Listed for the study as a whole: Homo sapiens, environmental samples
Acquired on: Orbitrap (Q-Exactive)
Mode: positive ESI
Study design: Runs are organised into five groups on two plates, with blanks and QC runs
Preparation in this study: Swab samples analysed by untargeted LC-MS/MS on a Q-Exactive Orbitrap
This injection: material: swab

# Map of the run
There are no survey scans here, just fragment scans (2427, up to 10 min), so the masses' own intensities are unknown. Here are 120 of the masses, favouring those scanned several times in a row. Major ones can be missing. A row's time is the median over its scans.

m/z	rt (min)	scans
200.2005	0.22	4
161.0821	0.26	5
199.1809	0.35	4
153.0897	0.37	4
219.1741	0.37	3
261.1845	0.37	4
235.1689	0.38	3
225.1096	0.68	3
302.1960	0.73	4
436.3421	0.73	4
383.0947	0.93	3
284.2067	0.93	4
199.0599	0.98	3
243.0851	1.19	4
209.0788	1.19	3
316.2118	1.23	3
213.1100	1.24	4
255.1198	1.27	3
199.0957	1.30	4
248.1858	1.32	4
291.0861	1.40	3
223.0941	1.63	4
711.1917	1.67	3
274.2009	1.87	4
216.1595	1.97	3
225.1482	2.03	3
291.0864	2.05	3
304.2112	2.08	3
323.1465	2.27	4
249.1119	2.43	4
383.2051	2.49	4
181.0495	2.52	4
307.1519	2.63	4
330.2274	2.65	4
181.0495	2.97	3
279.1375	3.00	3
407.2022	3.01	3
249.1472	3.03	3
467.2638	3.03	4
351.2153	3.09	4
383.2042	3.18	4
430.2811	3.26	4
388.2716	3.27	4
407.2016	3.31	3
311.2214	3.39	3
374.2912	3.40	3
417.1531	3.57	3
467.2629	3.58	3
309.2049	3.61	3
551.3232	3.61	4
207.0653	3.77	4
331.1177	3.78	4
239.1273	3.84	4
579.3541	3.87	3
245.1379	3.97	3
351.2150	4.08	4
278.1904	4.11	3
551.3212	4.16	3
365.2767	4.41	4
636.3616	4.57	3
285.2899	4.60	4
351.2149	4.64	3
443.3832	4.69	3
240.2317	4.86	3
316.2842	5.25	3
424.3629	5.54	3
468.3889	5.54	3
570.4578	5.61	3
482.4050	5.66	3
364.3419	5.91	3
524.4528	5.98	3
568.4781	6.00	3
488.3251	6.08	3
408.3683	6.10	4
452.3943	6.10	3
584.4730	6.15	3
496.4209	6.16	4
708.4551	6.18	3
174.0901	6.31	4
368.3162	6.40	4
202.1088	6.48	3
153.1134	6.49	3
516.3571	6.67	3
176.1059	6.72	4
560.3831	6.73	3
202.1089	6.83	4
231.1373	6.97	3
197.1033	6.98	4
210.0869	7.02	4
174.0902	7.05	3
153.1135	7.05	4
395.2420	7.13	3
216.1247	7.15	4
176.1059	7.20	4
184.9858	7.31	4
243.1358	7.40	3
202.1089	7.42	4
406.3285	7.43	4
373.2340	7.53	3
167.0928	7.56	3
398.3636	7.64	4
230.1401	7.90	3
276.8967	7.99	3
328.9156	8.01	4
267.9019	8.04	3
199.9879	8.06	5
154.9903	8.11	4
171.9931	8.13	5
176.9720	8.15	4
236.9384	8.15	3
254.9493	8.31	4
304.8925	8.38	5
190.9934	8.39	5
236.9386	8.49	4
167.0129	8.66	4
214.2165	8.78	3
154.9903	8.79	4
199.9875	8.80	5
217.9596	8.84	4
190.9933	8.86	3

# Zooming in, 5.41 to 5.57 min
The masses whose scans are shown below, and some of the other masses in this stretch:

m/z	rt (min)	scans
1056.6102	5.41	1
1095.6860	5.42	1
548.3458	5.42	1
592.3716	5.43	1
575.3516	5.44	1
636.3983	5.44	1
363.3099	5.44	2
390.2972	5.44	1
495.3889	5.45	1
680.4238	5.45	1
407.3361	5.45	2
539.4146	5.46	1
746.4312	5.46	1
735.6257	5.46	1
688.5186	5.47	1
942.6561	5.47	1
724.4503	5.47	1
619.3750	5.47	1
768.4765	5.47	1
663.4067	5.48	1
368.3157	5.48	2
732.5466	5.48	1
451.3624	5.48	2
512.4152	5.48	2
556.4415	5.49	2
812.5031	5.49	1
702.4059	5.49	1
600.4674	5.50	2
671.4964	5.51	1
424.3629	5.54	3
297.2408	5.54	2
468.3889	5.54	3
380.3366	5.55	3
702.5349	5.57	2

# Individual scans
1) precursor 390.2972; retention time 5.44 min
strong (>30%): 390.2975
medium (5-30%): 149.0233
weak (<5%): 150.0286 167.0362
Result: Composition C22H41NNaO3+; not identified further. This ion alone may not settle the call.

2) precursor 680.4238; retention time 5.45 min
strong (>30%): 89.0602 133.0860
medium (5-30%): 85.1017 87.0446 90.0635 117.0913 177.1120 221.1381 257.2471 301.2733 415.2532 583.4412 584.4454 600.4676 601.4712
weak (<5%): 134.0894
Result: Tentatively CCCCCCCCCCCCOCCOCCOCCOCCOCCOCCOCCOCCOCCOS(=O)(=O)O or a related isomer (C30H62O13S, [M+NH4]+).
Annotated peaks: 583.4412 C30H63O10+ (loss of H3NO3S) | 415.2532 C18H39O10+ | 301.2733 C18H37O3+ | 257.2471 C16H33O2+ | 221.1381 C10H21O5+ | 177.1120 C8H17O4+ | 133.0860 C6H13O3+ | 117.0913 C6H13O2+ | 89.0602 C4H9O2+ | 87.0446 C4H7O2+ | 85.1017 C6H13+

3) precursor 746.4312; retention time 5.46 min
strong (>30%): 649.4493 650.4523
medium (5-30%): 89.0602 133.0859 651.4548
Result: Ion formula probably C32H69NNaO14S+. This ion alone may not settle the call.
Annotated peaks: 649.4493 C32H66NaO11+ (loss of H3NO3S) | 133.0859 C6H13O3+ | 89.0602 C4H9O2+

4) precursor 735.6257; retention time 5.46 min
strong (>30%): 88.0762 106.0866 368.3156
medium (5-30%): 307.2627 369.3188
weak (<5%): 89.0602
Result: Composition C44H83N2O6+; not identified further.
Annotated peaks: 368.3156 C22H42NO3+ | 307.2627 C20H35O2+ | 106.0866 C4H12NO2+ | 88.0762 C4H10NO+

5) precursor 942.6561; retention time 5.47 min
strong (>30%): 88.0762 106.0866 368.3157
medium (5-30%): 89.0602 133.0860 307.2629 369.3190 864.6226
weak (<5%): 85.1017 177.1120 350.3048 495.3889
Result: Low-mass fragments fit 133.0860 C6H13O3+, 106.0866 C4H12NO2+, 89.0602 C4H9O2+, 88.0762 C4H10NO+. Often a marker: 133.0860 (polyethylene glycol unit), 89.0602 (polyethylene glycol unit); isomers are possible.

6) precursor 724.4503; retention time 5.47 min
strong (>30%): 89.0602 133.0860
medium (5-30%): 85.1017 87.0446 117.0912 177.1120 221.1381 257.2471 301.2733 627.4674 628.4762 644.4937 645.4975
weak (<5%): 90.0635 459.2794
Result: Tentatively CCCCCCCCCCCCOCCOCCOCCOCCOCCOCCOCCOCCOCCOCCOS(=O)(=O)O or a related isomer (C32H66O14S, [M+NH4]+).
Annotated peaks: 627.4674 C32H67O11+ (loss of H3NO3S) | 459.2794 C20H43O11+ | 301.2733 C18H37O3+ | 257.2471 C16H33O2+ | 221.1381 C10H21O5+ | 177.1120 C8H17O4+ | 133.0860 C6H13O3+ | 117.0912 C6H13O2+ | 89.0602 C4H9O2+ | 87.0446 C4H7O2+ | 85.1017 C6H13+

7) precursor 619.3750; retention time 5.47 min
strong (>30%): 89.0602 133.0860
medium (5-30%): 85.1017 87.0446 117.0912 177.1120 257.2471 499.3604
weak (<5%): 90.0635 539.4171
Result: Ion formula probably C28H59O12S+. This scan alone may not settle the call.
Annotated peaks: 539.4171 C28H59O9+ (loss of SO3) | 257.2471 C16H33O2+ | 177.1120 C8H17O4+ | 133.0860 C6H13O3+ | 117.0912 C6H13O2+ | 89.0602 C4H9O2+ | 87.0446 C4H7O2+ | 85.1017 C6H13+
Structure candidates for C28H58O12S [M+H]+, most likely first: CCCCCCCCCCCCOCCOCCOCCOCCOCCOCCOCCOCCOS(=O)(=O)O (37%) | none of these (63%)

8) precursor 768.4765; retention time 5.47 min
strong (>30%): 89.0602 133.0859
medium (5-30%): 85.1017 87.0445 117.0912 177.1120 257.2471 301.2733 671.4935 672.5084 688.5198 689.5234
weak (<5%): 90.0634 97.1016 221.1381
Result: C34H74NO15S+; most likely C34H70O15S as [M+NH4]+. No structure assigned.
Annotated peaks: 671.4935 C34H71O12+ (loss of H3NO3S) | 301.2733 C18H37O3+ | 257.2471 C16H33O2+ | 221.1381 C10H21O5+ | 177.1120 C8H17O4+ | 133.0859 C6H13O3+ | 117.0912 C6H13O2+ | 97.1016 C7H13+ | 89.0602 C4H9O2+ | 87.0445 C4H7O2+ | 85.1017 C6H13+
Structure candidates for C34H70O15S [M+NH4]+, most likely first: CCCCCCCCCCCCOCCOCCOCCOCCOCCOCCOCCOCCOCCOCCOCCOS(=O)(=O)O (47%) | none of these (53%)

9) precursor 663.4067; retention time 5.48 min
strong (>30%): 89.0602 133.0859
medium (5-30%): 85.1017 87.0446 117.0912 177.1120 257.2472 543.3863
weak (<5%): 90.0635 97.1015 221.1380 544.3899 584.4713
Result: Ion formula probably C32H64KO11+. This ion alone may not settle the call.
Annotated peaks: 257.2472 C16H33O2+ | 221.1380 C10H21O5+ | 177.1120 C8H17O4+ | 133.0859 C6H13O3+ | 117.0912 C6H13O2+ | 97.1015 C7H13+ | 89.0602 C4H9O2+ | 87.0446 C4H7O2+ | 85.1017 C6H13+

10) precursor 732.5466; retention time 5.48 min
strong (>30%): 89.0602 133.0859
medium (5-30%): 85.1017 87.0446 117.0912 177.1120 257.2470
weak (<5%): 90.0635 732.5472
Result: Tentatively CCCCCCCCCCCCOCCOCCOCCOCCOCCOCCOCCOCCOCCOCCOCCOCCO or a related isomer (C36H74O13, [M+NH4]+).
Annotated peaks: 732.5472 C36H78NO13+ precursor | 257.2470 C16H33O2+ | 177.1120 C8H17O4+ | 133.0859 C6H13O3+ | 117.0912 C6H13O2+ | 89.0602 C4H9O2+ | 87.0446 C4H7O2+ | 85.1017 C6H13+

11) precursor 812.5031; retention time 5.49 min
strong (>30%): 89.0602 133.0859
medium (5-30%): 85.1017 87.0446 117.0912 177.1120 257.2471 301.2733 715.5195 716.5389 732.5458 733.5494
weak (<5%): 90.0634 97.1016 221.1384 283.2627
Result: Tentatively CCCCCCCCCCCCOCCOCCOCCOCCOCCOCCOCCOCCOCCOCCOCCOCCOS(=O)(=O)O or a related isomer (C36H74O16S, [M+NH4]+).
Annotated peaks: 715.5195 C36H75O13+ (loss of H3NO3S) | 301.2733 C18H37O3+ | 283.2627 C18H35O2+ | 257.2471 C16H33O2+ | 221.1384 C10H21O5+ | 177.1120 C8H17O4+ | 133.0859 C6H13O3+ | 117.0912 C6H13O2+ | 97.1016 C7H13+ | 89.0602 C4H9O2+ | 87.0446 C4H7O2+ | 85.1017 C6H13+

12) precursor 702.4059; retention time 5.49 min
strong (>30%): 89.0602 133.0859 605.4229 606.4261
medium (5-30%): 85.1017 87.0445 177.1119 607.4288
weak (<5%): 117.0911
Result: Ion formula probably C30H65NNaO13S+. This ion alone may not settle the call.
Annotated peaks: 605.4229 C30H62NaO10+ (loss of H3NO3S) | 177.1119 C8H17O4+ | 133.0859 C6H13O3+ | 117.0911 C6H13O2+ | 89.0602 C4H9O2+ | 87.0445 C4H7O2+ | 85.1017 C6H13+

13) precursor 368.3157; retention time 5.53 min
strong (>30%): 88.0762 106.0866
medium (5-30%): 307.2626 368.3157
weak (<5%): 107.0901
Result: Composition C22H42NO3+; not identified further.
Annotated peaks: 368.3157 C22H42NO3+ precursor | 307.2626 C20H35O2+ (loss of C2H7NO) | 106.0866 C4H12NO2+ | 88.0762 C4H10NO+

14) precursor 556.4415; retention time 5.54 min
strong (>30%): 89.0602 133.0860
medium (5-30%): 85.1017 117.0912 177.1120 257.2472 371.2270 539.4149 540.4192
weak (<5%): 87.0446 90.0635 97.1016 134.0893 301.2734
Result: Tentatively Octaethylene glycol monododecyl ether, CCCCCCCCCCCCOCCOCCOCCOCCOCCOCCOCCOCCO or a related isomer (C28H58O9, [M+NH4]+).
Annotated peaks: 539.4149 C28H59O9+ (loss of NH3) | 371.2270 C16H35O9+ | 301.2734 C18H37O3+ | 257.2472 C16H33O2+ | 177.1120 C8H17O4+ | 133.0860 C6H13O3+ | 117.0912 C6H13O2+ | 97.1016 C7H13+ | 89.0602 C4H9O2+ | 87.0446 C4H7O2+ | 85.1017 C6H13+

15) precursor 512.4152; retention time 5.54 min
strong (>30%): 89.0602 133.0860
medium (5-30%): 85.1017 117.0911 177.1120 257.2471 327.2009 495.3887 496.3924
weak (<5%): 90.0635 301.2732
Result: Likely Dodecylheptaglycol, CCCCCCCCCCCCOCCOCCOCCOCCOCCOCCOCCO or a close isomer (C26H54O8, [M+NH4]+). Likely class: Organooxygen compounds.
Annotated peaks: 495.3887 C26H55O8+ (loss of NH3) | 327.2009 C14H31O8+ | 257.2471 C16H33O2+ | 177.1120 C8H17O4+ | 133.0860 C6H13O3+ | 117.0911 C6H13O2+ | 89.0602 C4H9O2+ | 85.1017 C6H13+

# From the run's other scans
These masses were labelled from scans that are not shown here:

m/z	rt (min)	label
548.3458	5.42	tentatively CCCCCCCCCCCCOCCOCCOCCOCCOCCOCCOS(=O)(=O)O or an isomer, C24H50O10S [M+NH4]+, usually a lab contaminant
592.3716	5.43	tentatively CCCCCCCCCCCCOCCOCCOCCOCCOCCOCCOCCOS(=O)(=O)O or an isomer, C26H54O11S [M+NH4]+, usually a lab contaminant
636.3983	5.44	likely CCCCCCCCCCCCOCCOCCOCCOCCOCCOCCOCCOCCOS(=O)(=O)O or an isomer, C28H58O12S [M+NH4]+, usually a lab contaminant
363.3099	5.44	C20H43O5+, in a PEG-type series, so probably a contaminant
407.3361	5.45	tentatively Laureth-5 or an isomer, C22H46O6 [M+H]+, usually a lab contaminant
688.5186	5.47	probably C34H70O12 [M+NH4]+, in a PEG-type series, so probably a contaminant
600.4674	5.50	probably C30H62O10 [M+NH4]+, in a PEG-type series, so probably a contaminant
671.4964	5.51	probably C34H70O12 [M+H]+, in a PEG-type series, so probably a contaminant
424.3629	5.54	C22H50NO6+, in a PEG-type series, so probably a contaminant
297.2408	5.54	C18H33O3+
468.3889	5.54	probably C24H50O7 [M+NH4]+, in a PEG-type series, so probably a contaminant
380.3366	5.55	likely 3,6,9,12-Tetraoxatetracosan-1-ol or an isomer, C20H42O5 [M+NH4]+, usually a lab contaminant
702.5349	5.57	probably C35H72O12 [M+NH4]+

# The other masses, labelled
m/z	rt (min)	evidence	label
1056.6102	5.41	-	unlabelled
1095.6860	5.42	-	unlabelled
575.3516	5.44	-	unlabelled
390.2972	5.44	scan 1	probably C22H41NNaO3+
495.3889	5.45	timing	probably [M+H]+ of the molecule that gives 512.4152 (likely Dodecylheptaglycol or an isomer), usually a lab contaminant
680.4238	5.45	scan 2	tentatively CCCCCCCCCCCCOCCOCCOCCOCCOCCOCCOCCOCCOCCOS(=O)(=O)O or an isomer, C30H62O13S [M+NH4]+, usually a lab contaminant
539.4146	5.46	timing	probably [M+H]+ of the molecule that gives 556.4415 (tentatively Octaethylene glycol monododecyl ether or an isomer), usually a lab contaminant
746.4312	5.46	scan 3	tentatively C32H69NNaO14S+
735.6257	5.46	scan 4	C44H83N2O6+
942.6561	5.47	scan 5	unlabelled
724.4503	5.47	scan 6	tentatively CCCCCCCCCCCCOCCOCCOCCOCCOCCOCCOCCOCCOCCOCCOS(=O)(=O)O or an isomer, C32H66O14S [M+NH4]+, usually a lab contaminant
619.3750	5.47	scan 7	tentatively C28H59O12S+
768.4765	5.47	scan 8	probably C34H70O15S [M+NH4]+, in a PEG-type series, so probably a contaminant
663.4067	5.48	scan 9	tentatively C32H64KO11+
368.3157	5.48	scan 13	C22H42NO3+
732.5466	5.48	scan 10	tentatively CCCCCCCCCCCCOCCOCCOCCOCCOCCOCCOCCOCCOCCOCCOCCOCCO or an isomer, C36H74O13 [M+NH4]+, usually a lab contaminant
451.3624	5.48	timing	probably [M+H]+ of the molecule that gives 468.3889 (C24H50O7), in a PEG-type series, so probably a contaminant
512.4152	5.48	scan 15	likely Dodecylheptaglycol or an isomer, C26H54O8 [M+NH4]+, usually a lab contaminant
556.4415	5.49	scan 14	tentatively Octaethylene glycol monododecyl ether or an isomer, C28H58O9 [M+NH4]+, usually a lab contaminant
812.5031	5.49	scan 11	tentatively CCCCCCCCCCCCOCCOCCOCCOCCOCCOCCOCCOCCOCCOCCOCCOCCOS(=O)(=O)O or an isomer, C36H74O16S [M+NH4]+, usually a lab contaminant
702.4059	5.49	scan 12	tentatively C30H65NNaO13S+

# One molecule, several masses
- At 5.48 min, 2 masses probably come from one molecule, likely Dodecylheptaglycol or an isomer (C26H54O8), usually a lab contaminant: 512.4152 [M+NH4]+ and 495.3889 [M+H]+.
- At 5.49 min, 2 masses probably come from one molecule, tentatively Octaethylene glycol monododecyl ether or an isomer (C28H58O9), usually a lab contaminant: 556.4415 [M+NH4]+ and 539.4146 [M+H]+.
- At 5.54 min, 2 masses probably come from one molecule, C24H50O7, in a PEG-type series, so probably a contaminant: 468.3889 [M+NH4]+ and 451.3624 [M+H]+.